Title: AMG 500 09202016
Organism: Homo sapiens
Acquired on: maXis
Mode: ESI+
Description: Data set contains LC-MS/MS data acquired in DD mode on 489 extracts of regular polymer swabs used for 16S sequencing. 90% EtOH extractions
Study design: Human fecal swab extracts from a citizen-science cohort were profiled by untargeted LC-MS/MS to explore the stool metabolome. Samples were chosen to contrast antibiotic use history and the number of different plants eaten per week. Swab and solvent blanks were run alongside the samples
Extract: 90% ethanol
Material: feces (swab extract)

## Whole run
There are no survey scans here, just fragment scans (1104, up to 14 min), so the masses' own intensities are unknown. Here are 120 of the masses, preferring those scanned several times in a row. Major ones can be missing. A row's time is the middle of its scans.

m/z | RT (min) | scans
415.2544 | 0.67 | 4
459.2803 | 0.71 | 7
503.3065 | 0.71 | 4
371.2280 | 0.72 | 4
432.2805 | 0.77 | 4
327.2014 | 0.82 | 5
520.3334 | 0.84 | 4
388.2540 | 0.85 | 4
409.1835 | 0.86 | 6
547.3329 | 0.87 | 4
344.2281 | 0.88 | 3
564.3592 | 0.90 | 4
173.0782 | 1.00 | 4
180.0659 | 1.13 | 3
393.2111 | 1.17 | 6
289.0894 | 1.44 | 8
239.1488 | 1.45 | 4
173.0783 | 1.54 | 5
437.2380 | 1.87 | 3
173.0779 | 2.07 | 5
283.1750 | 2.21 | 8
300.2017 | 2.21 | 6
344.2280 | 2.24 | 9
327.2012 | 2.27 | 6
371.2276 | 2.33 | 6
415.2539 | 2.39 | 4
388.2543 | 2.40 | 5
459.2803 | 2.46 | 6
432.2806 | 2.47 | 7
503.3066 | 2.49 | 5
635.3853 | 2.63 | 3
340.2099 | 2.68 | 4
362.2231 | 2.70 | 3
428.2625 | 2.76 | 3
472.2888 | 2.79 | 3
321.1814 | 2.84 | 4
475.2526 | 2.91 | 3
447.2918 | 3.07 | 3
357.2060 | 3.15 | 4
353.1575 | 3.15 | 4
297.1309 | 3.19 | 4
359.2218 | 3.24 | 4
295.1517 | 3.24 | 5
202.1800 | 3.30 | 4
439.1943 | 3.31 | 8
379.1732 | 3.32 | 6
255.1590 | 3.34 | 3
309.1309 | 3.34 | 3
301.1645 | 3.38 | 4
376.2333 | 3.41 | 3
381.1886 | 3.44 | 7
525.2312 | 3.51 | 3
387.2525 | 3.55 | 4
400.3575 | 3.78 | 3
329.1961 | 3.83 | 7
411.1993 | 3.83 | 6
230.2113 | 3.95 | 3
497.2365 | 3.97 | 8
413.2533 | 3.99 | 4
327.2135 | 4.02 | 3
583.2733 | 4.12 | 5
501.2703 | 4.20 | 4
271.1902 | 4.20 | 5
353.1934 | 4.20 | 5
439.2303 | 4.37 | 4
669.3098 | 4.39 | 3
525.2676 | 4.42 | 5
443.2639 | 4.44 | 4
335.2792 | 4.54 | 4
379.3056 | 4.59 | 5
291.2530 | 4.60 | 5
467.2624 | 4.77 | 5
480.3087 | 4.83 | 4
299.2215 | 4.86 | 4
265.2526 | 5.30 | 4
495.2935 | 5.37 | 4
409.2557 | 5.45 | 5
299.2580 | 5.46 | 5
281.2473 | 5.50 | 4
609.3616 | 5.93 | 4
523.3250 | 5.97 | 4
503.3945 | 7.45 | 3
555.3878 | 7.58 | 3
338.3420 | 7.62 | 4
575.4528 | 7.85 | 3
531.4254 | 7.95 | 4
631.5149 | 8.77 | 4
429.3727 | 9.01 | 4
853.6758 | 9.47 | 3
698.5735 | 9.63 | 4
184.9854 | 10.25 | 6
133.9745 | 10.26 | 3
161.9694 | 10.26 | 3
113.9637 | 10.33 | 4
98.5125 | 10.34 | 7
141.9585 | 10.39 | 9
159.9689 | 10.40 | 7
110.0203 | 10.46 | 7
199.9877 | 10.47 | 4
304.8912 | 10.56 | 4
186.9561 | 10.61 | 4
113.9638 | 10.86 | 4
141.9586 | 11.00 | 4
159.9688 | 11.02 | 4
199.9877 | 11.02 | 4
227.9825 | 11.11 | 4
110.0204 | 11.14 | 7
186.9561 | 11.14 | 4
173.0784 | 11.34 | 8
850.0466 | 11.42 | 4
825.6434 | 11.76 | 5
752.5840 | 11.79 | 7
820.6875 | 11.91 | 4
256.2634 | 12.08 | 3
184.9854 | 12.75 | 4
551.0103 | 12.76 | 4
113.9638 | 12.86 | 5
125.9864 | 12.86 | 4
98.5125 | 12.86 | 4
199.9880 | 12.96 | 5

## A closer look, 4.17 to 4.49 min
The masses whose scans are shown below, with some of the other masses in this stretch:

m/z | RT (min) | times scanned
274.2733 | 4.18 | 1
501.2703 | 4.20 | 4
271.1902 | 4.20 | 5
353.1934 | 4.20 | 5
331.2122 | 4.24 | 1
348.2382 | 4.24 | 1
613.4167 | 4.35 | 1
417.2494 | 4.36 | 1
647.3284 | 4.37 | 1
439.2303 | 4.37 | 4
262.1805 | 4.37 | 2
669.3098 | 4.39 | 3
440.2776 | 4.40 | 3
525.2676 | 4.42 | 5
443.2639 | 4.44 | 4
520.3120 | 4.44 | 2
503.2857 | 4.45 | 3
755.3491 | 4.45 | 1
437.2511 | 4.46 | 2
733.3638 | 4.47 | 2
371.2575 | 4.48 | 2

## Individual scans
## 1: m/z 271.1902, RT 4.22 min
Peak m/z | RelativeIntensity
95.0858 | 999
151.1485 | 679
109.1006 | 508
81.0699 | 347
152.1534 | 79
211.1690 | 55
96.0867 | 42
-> C15H27O4+; most likely C15H26O4 as [M+H]+. No structure assigned. (p = 0.88).
Peaks:
  81.0699 C6H9+
  95.0858 C7H11+
  109.1006 C8H13+
  151.1485 C11H19+
  211.1690 C13H23O2+

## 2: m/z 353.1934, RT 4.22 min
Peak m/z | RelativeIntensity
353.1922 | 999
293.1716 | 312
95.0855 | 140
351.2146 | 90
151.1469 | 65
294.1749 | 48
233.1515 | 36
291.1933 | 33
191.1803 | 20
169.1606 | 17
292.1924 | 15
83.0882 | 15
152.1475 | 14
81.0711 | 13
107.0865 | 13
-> Ion formula probably C17H30NaO6+. This scan alone may not settle the call. (p = 0.88).
Peaks:
  95.0855 C7H11+
  107.0865 C8H11+
  191.1803 C14H23+
  233.1515 C13H22NaO2+
  291.1933 C16H28NaO3+
  293.1716 C15H26NaO4+
  353.1922 C17H30NaO6+ precursor

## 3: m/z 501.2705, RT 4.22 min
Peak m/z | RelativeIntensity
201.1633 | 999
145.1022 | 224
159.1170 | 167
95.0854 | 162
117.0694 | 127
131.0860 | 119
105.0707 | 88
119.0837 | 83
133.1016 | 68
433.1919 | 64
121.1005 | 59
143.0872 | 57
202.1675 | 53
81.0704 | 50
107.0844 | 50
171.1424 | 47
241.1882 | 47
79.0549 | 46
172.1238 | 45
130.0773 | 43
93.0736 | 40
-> C25H41O10+; most likely C25H40O10 as [M+H]+. No structure assigned. (p = 0.79).
Peaks:
  79.0549 C6H7+
  81.0704 C6H9+
  95.0854 C7H11+
  105.0707 C8H9+
  117.0694 C9H9+
  121.1005 C9H13+
  131.0860 C10H11+
  133.1016 C10H13+
  159.1170 C12H15+
  201.1633 C15H21+

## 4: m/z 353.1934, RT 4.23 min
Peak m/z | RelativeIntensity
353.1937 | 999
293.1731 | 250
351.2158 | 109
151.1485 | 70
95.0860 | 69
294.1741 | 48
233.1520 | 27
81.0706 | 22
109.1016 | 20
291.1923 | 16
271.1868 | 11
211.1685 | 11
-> C17H30NaO6+; most likely C17H30O6 as [M+Na]+. No structure assigned. (p = 1.00). Class: Carboxylic acids and derivatives.
Peaks:
  81.0706 C6H9+
  95.0860 C7H11+
  109.1016 C8H13+
  151.1485 C11H19+
  211.1685 C13H23O2+
  233.1520 C13H22NaO2+
  291.1923 C16H28NaO3+
  293.1731 C15H26NaO4+
  353.1937 C17H30NaO6+ precursor
Structure candidates for C17H30O6 [M+Na]+, most likely first:
  (3,7-diacetyloxy-2,8-dimethylnonan-5-yl) acetate, CC(=O)OC(CC(OC(C)=O)C(C)C)CC(OC(C)=O)C(C)C 11%
  2,2-bis(acetyloxymethyl)nonyl acetate, CCCCCCCC(COC(C)=O)(COC(C)=O)COC(C)=O 11%
  not listed 78%

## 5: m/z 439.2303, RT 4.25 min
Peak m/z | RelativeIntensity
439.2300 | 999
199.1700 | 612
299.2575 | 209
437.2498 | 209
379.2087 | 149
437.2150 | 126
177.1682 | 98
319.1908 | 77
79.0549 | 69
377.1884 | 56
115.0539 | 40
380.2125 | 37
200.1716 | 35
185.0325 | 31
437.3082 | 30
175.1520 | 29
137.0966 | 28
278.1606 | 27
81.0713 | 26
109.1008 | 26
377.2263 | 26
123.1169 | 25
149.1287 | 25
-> Ion formula probably C21H36NaO8+. (p = 0.83).
Peaks:
  79.0549 C6H7+
  109.1008 C8H13+
  115.0539 C9H7+
  123.1169 C9H15+
  137.0966 C9H13O+
  199.1700 C12H23O2+
  299.2575 C18H35O3+
  319.1908 C19H27O4+
  379.2087 C19H32NaO6+
  439.2300 C21H36NaO8+ precursor

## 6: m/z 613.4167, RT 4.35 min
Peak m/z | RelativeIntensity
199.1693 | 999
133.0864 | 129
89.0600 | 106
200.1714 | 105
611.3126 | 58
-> Tentatively CCCCCCCCCC(=O)OCCOCCOCCOCCOCCOCCOCCOCCOCCOCCO (C30H60O12, [M+H]+). (p = 0.68). Class: Fatty Acyls.
Peaks:
  89.0600 C4H9O2+
  133.0864 C6H13O3+
  199.1693 C12H23O2+
Structure candidates for C30H60O12 [M+H]+, most likely first:
  CCCCCCCCCC(=O)OCCOCCOCCOCCOCCOCCOCCOCCOCCOCCO 68%
  not listed 32%

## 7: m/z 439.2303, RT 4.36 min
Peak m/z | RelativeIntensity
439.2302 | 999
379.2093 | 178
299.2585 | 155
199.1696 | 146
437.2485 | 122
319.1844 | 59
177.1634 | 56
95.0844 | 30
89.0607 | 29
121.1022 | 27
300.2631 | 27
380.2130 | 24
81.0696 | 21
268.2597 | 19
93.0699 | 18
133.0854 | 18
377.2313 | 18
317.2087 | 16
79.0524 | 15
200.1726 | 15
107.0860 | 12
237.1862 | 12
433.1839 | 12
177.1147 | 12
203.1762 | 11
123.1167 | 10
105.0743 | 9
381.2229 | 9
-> C21H36NaO8+; most likely C21H36O8 as [M+Na]+. No structure assigned. (p = 0.96).
Peaks:
  81.0696 C6H9+
  89.0607 C4H9O2+
  93.0699 C7H9+
  107.0860 C8H11+
  121.1022 C9H13+
  123.1167 C9H15+
  133.0854 C6H13O3+
  177.1634 C13H21+
  199.1696 C12H23O2+
  299.2585 C18H35O3+
  317.2087 C18H30NaO3+
  377.2313 C20H34NaO5+
  379.2093 C19H32NaO6+
  439.2302 C21H36NaO8+ precursor

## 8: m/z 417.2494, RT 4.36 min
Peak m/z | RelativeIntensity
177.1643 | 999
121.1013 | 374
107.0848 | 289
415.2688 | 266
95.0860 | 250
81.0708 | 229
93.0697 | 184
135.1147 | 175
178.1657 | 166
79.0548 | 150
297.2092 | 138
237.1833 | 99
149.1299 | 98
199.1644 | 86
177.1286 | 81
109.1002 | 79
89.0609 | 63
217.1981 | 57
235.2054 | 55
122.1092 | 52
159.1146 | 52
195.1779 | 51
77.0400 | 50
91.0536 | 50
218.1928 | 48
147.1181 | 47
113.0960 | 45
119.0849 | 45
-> Elutes with scan 7, and the two masses fit one molecule, C21H36O8, as [M+Na]+ there and [M+H]+ here. The ion is then C21H37O8+.
Peaks:
  79.0548 C6H7+
  81.0708 C6H9+
  91.0536 C7H7+
  93.0697 C7H9+
  95.0860 C7H11+
  107.0848 C8H11+
  113.0960 C7H13O+
  119.0849 C9H11+
  121.1013 C9H13+
  177.1643 C13H21+
  235.2054 C16H27O+

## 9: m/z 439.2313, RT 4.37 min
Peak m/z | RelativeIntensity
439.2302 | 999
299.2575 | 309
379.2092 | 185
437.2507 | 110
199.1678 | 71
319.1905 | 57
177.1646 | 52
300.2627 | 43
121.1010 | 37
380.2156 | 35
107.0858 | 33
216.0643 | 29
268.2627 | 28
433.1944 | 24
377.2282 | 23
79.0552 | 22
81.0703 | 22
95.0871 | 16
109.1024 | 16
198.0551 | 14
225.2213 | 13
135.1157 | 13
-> C21H36NaO8+; most likely C21H36O8 as [M+Na]+. No structure assigned. (p = 0.97).
Peaks:
  79.0552 C6H7+
  81.0703 C6H9+
  107.0858 C8H11+
  121.1010 C9H13+
  177.1646 C13H21+
  225.2213 C15H29O+
  299.2575 C18H35O3+
  319.1905 C19H27O4+
  379.2092 C19H32NaO6+
  439.2302 C21H36NaO8+ precursor

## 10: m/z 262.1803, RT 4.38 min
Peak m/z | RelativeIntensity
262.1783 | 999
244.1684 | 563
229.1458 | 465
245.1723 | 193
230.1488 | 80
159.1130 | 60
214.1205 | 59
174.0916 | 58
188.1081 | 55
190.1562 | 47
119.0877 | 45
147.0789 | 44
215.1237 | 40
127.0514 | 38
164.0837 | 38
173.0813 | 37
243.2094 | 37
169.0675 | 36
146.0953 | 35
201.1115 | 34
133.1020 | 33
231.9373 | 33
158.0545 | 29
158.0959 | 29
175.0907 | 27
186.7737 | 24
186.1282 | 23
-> Small ions: 158.0959 C11H12N+.

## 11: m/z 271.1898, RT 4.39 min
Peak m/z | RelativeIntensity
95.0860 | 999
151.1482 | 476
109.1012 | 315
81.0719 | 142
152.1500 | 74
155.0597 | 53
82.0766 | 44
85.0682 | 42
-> C15H27O4+; most likely C15H26O4 as [M+H]+. No structure assigned. This scan alone may not settle the call. (p = 0.80).
Peaks:
  95.0860 C7H11+
  109.1012 C8H13+
  151.1482 C11H19+

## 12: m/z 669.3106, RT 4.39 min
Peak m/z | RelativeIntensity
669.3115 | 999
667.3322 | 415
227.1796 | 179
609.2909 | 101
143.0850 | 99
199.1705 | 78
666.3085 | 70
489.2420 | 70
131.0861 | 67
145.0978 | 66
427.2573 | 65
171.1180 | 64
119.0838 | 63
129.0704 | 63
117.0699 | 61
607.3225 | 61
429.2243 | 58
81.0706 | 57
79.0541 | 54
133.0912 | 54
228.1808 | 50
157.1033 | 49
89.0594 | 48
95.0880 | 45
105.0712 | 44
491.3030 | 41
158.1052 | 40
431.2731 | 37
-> Ion formula probably C31H50NaO14+. This scan alone may not settle the call.

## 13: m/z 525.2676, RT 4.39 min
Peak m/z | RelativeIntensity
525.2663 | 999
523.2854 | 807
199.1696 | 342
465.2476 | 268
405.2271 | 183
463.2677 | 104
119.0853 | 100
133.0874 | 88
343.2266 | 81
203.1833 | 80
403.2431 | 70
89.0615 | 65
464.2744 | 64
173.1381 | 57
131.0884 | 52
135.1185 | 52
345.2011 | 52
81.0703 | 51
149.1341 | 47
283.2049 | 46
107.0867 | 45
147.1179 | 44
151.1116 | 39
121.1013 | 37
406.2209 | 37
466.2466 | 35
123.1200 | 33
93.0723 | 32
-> C25H42NaO10+; most likely C25H42O10 as [M+Na]+. No structure assigned. Another ion of the same compound would help confirm this. (p = 0.73).
Peaks:
  81.0703 C6H9+
  119.0853 C9H11+
  121.1013 C9H13+
  151.1116 C10H15O+
  199.1696 C12H23O2+
  283.2049 C20H27O+
  343.2266 C22H31O3+
  405.2271 C23H33O6+
  463.2677 C24H40NaO7+
  525.2663 C25H42NaO10+ precursor

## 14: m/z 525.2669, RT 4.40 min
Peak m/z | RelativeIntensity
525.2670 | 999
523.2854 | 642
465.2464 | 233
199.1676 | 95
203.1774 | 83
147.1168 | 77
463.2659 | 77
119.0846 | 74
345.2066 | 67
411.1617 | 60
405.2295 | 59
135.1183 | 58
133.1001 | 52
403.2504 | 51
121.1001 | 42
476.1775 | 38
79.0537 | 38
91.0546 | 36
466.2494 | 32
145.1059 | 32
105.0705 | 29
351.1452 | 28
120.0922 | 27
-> Ion formula probably C25H42NaO10+. Another ion of the same compound would help confirm this.

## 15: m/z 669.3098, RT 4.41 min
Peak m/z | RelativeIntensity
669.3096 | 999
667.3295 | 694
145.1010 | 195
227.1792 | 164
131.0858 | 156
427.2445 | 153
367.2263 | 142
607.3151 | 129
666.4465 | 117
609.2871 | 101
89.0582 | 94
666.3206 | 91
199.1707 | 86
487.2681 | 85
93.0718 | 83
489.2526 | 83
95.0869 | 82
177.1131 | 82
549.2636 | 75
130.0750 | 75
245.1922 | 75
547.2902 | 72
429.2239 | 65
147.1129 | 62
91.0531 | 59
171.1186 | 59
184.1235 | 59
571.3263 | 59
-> Ion formula probably C31H50NaO14+. This scan alone may not settle the call.

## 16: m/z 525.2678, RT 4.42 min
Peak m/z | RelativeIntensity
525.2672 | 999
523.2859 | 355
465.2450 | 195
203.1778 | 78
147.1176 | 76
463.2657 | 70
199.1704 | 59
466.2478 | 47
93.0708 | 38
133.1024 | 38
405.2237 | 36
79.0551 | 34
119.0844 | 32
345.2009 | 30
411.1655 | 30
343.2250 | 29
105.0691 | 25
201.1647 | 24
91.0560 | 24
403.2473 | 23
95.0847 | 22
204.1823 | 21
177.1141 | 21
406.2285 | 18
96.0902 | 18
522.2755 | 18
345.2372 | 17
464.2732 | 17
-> Ion formula probably C25H42NaO10+. Another ion of the same compound would help confirm this.

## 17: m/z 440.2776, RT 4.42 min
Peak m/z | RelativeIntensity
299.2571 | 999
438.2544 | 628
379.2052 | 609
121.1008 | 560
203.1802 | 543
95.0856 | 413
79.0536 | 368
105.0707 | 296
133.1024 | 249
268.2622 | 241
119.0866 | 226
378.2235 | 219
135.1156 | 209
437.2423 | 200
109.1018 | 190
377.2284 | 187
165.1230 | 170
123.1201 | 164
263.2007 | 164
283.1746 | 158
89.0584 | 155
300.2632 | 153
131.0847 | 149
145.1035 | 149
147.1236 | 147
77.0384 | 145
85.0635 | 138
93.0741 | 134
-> [M+H]+ of LPE 15:0, C20H42NO7P (rule-based lipid annotation). The spectrum gives chain length, not branching or attachment site.
Peaks:
  77.0384 C6H5+
  79.0536 C6H7+
  95.0856 C7H11+
  105.0707 C8H9+
  109.1018 C8H13+
  119.0866 C9H11+
  121.1008 C9H13+
  131.0847 C10H11+
  203.1802 C15H23+
  263.2007 C17H27O2+
  299.2571 C18H35O3+

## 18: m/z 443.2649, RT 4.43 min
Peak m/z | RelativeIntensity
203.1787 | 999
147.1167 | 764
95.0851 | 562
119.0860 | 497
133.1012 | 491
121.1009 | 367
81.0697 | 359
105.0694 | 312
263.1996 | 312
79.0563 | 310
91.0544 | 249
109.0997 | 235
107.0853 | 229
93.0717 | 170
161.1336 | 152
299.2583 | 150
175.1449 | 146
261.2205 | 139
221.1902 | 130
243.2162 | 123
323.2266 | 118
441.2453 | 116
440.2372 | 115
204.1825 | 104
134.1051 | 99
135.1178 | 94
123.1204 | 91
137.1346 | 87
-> Ion formula probably C23H39O8+. (p = 0.56).
Peaks:
  81.0697 C6H9+
  91.0544 C7H7+
  95.0851 C7H11+
  105.0694 C8H9+
  107.0853 C8H11+
  119.0860 C9H11+
  121.1009 C9H13+
  133.1012 C10H13+
  135.1178 C10H15+
  147.1167 C11H15+
  203.1787 C15H23+
  221.1902 C15H25O+
  261.2205 C18H29O+
  263.1996 C17H27O2+
  299.2583 C18H35O3+
Structure candidates for C23H38O8 [M+H]+, most likely first:
  Cochliobolin E, CC(=O)OCC1C2C(COC3OC(CO)C(O)C(O)C3O)=C(C)C1(C)CCC2C(C)C 11%
  not listed 89%

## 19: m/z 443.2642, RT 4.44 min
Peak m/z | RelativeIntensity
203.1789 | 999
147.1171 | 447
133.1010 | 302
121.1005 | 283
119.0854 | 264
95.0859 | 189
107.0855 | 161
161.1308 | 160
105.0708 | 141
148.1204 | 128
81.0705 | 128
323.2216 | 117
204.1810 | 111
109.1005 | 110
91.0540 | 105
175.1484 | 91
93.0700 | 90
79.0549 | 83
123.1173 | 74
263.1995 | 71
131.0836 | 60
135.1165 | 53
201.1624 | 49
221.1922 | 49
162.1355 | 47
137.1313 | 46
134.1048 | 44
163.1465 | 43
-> C23H39O8+; most likely C23H38O8 as [M+H]+. No structure assigned. (p = 0.92).
Peaks:
  79.0549 C6H7+
  81.0705 C6H9+
  91.0540 C7H7+
  93.0700 C7H9+
  95.0859 C7H11+
  105.0708 C8H9+
  107.0855 C8H11+
  109.1005 C8H13+
  119.0854 C9H11+
  121.1005 C9H13+
  123.1173 C9H15+
  133.1010 C10H13+
  135.1165 C10H15+
  147.1171 C11H15+
  175.1484 C13H19+
  203.1789 C15H23+
  323.2216 C19H31O4+

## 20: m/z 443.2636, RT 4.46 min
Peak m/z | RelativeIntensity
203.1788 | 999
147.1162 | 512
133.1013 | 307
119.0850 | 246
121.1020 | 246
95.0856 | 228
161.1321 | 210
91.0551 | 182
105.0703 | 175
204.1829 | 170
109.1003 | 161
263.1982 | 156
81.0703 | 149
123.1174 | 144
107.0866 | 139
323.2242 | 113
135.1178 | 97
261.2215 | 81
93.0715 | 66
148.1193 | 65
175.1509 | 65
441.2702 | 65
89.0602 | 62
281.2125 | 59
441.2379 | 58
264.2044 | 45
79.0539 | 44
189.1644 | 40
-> C23H39O8+; most likely C23H38O8 as [M+H]+. No structure assigned. (p = 0.75).
Peaks:
  79.0539 C6H7+
  81.0703 C6H9+
  89.0602 C4H9O2+
  91.0551 C7H7+
  95.0856 C7H11+
  105.0703 C8H9+
  107.0866 C8H11+
  109.1003 C8H13+
  119.0850 C9H11+
  121.1020 C9H13+
  123.1174 C9H15+
  133.1013 C10H13+
  135.1178 C10H15+
  147.1162 C11H15+
  161.1321 C12H17+
  189.1644 C14H21+
  203.1788 C15H23+
  261.2215 C18H29O+
Structure candidates for C23H38O8 [M+H]+, most likely first:
  Cochliobolin E, CC(=O)OCC1C2C(COC3OC(CO)C(O)C(O)C3O)=C(C)C1(C)CCC2C(C)C 20%
  not listed 80%

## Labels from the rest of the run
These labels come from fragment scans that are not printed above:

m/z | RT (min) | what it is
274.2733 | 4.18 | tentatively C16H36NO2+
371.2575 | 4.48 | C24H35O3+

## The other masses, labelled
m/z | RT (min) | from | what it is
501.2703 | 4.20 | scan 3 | probably C25H40O10 [M+H]+
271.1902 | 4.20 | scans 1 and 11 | probably C15H26O4 [M+H]+
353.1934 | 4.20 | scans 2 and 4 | probably C17H30O6 [M+Na]+
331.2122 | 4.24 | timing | probably [M+H]+ of the molecule that gives 353.1934 (C17H30O6)
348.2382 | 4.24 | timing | probably [M+NH4]+ of the molecule that gives 353.1934 (C17H30O6)
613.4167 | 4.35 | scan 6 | tentatively CCCCCCCCCC(=O)OCCOCCOCCOCCOCCOCCOCCOCCOCCOCCO, C30H60O12 [M+H]+, usually a lab contaminant
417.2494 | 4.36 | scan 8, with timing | probably [M+H]+ of the molecule that gives 439.2303 (C21H36O8)
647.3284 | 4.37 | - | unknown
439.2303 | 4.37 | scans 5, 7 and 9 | probably C21H36O8 [M+Na]+
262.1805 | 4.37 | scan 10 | unknown
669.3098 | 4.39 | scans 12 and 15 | tentatively C31H50NaO14+
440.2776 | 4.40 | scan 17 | LPE 15:0, C20H42NO7P [M+H]+
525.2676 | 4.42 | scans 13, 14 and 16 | probably C25H42O10 [M+Na]+
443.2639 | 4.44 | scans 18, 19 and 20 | probably C23H38O8 [M+H]+
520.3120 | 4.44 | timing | probably [M+NH4]+ of the molecule that gives 525.2676 (C25H42O10)
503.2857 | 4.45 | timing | probably [M+H]+ of the molecule that gives 525.2676 (C25H42O10)
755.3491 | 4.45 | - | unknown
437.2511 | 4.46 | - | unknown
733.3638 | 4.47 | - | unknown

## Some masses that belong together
- At 4.20 min, 3 masses probably come from one molecule, C17H30O6: 353.1934 [M+Na]+, 331.2122 [M+H]+ and 348.2382 [M+NH4]+.
- At 4.37 min, 2 masses probably come from one molecule, C21H36O8: 439.2303 [M+Na]+ and 417.2494 [M+H]+.
- At 4.42 min, 3 masses probably come from one molecule, C25H42O10: 525.2676 [M+Na]+, 503.2857 [M+H]+ and 520.3120 [M+NH4]+.